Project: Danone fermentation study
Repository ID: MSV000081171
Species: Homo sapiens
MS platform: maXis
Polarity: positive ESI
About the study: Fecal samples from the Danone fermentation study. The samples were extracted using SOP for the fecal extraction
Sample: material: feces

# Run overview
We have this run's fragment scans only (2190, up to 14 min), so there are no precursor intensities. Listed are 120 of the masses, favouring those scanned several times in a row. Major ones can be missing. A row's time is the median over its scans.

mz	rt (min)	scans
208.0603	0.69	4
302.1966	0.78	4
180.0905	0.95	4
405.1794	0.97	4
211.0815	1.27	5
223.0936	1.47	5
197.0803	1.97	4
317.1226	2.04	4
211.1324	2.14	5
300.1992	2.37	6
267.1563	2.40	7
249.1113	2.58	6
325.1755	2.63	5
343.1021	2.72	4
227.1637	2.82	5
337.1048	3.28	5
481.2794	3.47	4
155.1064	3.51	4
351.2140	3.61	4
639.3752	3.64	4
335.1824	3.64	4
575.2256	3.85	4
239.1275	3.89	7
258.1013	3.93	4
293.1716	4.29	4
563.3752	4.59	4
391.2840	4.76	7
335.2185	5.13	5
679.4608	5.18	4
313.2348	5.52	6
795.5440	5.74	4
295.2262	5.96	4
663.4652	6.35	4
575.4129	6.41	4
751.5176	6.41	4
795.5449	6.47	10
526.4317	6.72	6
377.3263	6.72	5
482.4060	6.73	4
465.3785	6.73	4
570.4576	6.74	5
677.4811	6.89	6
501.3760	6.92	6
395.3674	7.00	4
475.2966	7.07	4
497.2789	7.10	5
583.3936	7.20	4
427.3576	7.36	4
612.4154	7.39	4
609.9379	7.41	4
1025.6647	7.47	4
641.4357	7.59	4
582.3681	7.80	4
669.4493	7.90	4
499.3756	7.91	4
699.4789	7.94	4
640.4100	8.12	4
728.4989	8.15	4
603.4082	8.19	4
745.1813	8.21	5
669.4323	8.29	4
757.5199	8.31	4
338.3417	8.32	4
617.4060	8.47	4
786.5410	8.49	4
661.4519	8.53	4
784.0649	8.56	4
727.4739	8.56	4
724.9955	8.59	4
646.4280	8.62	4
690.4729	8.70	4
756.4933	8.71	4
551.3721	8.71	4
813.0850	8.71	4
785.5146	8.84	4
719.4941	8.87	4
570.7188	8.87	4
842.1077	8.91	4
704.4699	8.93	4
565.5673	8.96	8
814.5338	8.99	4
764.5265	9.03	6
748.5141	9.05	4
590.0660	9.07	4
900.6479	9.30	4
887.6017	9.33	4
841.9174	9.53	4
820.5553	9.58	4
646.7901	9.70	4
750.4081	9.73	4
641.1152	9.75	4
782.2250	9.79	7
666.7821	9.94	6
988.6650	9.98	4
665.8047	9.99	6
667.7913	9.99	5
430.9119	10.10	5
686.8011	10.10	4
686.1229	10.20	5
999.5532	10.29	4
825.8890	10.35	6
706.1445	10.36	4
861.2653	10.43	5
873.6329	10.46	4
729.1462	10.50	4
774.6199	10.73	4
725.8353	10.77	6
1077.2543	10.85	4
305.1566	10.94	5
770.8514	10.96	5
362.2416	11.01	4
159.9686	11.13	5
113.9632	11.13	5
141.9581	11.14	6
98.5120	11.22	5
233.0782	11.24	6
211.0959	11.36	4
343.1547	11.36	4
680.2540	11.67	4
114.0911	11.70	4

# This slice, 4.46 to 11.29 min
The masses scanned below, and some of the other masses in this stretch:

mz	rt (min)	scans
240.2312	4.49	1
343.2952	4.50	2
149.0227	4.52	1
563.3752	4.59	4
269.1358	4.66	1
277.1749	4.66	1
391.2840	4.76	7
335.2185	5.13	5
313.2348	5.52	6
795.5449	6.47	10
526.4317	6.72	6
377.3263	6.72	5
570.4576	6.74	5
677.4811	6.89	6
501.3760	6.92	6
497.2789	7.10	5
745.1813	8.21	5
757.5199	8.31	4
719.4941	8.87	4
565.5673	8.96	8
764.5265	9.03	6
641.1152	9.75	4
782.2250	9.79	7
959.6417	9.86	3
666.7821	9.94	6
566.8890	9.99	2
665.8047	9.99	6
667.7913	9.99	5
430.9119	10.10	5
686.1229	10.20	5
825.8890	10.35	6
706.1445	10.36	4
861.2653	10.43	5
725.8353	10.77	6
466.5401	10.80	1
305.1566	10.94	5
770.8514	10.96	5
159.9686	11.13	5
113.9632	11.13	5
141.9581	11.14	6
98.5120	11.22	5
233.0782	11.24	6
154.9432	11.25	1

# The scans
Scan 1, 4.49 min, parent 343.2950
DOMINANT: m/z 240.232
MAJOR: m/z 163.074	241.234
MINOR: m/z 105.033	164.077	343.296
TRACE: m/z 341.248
Tentative composition C19H39N2O3+. This scan alone may not settle the call. Confidence 0.87.
Annotated peaks: 105.033 C7H5O+; 240.232 C15H30NO+; 343.296 precursor

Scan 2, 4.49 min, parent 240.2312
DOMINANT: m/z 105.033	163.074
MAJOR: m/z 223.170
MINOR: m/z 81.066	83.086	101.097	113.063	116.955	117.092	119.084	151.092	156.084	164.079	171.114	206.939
Tentative composition C15H30NO+. May be an in-source fragment. Much of the strong signal is not assigned to this ion.

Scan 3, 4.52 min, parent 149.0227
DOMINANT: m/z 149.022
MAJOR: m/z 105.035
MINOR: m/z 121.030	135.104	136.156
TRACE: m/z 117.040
Composition C8H5O3+; not identified further. This scan alone may not settle the call.

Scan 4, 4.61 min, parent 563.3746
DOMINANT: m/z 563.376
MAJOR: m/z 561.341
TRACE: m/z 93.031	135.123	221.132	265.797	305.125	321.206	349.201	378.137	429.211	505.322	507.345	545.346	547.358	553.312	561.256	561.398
Tentative composition C27H56NaO10+. This ion alone may not settle the call.

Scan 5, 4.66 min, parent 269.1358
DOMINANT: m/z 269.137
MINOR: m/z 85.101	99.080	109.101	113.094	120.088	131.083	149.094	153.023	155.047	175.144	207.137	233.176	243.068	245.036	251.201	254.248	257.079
Tentative composition C12H22NaO5+. This ion alone may not settle the call.

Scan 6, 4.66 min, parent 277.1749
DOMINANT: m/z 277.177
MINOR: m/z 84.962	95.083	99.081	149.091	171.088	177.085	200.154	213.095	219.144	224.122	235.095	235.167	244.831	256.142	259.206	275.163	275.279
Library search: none. Formula: undetermined. Low-mass fragments fit 99.081 C6H11O+.

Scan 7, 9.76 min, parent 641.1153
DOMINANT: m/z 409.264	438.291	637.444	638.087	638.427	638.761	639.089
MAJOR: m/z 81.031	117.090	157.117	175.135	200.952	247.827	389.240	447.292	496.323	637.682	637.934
Tentative composition C30H25O16+. This scan alone may not settle the call. Much of the strong signal is not assigned to this ion.

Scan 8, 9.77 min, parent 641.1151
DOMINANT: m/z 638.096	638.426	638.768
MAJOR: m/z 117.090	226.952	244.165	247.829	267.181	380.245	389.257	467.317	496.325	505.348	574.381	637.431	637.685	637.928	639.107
Tentative composition C30H25O16+. This scan alone may not settle the call. Much of the strong signal is not assigned to this ion.

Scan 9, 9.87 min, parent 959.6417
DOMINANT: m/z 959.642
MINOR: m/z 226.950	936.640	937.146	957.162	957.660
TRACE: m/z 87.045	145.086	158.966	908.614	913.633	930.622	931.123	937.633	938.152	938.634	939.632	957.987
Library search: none. Formula: undetermined. Neutral losses: HF to 939.632, CH2O2 to 913.633. Low-mass fragments fit 145.086 C7H13O3+.

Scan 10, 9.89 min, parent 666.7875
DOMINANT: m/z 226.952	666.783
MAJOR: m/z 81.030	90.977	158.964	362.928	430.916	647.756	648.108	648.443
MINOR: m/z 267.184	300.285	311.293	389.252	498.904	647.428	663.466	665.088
Likely inorganic or metal-containing ion. Confidence 0.80.

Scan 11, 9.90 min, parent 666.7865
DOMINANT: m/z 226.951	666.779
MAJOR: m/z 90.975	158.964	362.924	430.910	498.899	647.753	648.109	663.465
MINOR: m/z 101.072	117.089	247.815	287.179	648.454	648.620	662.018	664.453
Likely inorganic or metal-containing ion. Confidence 0.80.

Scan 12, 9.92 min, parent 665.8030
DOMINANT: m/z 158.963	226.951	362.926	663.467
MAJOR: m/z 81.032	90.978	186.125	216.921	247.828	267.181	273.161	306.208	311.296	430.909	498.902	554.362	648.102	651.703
Likely inorganic or metal-containing ion. This scan alone may not settle the call. Confidence 0.78.

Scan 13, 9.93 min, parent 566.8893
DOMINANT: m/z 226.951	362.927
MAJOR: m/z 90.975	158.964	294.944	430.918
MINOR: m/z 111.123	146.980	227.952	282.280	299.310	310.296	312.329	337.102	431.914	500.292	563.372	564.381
Likely salt cluster ion. Confidence 0.80.

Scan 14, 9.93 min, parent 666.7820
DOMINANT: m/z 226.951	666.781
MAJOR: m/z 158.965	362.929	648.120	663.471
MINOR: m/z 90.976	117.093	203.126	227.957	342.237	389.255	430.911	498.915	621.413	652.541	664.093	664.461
Likely inorganic or metal-containing ion. This scan alone may not settle the call. Confidence 0.78.

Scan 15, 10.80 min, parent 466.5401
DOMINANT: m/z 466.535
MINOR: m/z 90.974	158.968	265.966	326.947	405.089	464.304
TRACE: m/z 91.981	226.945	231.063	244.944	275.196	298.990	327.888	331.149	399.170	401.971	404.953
Likely inorganic or metal-containing ion. Confidence 0.65.

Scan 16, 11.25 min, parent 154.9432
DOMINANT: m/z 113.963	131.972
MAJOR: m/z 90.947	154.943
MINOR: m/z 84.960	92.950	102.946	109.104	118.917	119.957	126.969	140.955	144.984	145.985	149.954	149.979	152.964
Likely inorganic or metal-containing ion. Confidence 0.65.

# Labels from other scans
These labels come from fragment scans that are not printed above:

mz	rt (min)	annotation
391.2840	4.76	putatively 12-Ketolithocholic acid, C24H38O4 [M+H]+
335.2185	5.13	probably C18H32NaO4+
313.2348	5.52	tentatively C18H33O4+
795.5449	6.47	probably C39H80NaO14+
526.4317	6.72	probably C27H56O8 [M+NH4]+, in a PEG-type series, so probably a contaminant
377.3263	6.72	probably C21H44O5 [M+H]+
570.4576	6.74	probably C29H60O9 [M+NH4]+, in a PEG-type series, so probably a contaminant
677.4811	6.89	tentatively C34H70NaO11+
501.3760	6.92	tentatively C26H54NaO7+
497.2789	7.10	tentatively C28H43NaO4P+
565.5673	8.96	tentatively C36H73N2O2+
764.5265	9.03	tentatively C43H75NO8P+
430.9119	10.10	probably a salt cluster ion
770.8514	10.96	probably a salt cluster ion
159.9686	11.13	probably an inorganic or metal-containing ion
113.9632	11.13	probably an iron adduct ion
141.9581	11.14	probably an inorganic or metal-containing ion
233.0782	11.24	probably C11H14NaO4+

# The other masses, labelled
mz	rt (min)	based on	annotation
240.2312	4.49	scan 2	tentatively C15H30NO+ (the spectrum may be mixed)
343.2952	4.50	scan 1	tentatively C19H39N2O3+
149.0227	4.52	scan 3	probably C8H5O3+
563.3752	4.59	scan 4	tentatively C27H56NaO10+
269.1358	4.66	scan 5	tentatively C12H22NaO5+
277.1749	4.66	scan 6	unassigned
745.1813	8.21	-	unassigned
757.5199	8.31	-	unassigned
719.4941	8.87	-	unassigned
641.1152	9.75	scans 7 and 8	tentatively C30H25O16+ (the spectrum may be mixed)
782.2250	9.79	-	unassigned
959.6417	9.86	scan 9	unassigned
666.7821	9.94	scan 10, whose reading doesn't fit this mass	unassigned
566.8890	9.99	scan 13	probably a salt cluster ion
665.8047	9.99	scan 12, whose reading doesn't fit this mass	unassigned
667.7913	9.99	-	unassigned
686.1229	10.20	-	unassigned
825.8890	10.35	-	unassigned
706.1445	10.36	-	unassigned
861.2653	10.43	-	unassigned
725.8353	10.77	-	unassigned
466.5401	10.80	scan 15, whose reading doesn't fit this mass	unassigned
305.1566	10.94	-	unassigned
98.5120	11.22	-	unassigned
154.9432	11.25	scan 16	probably an inorganic or metal-containing ion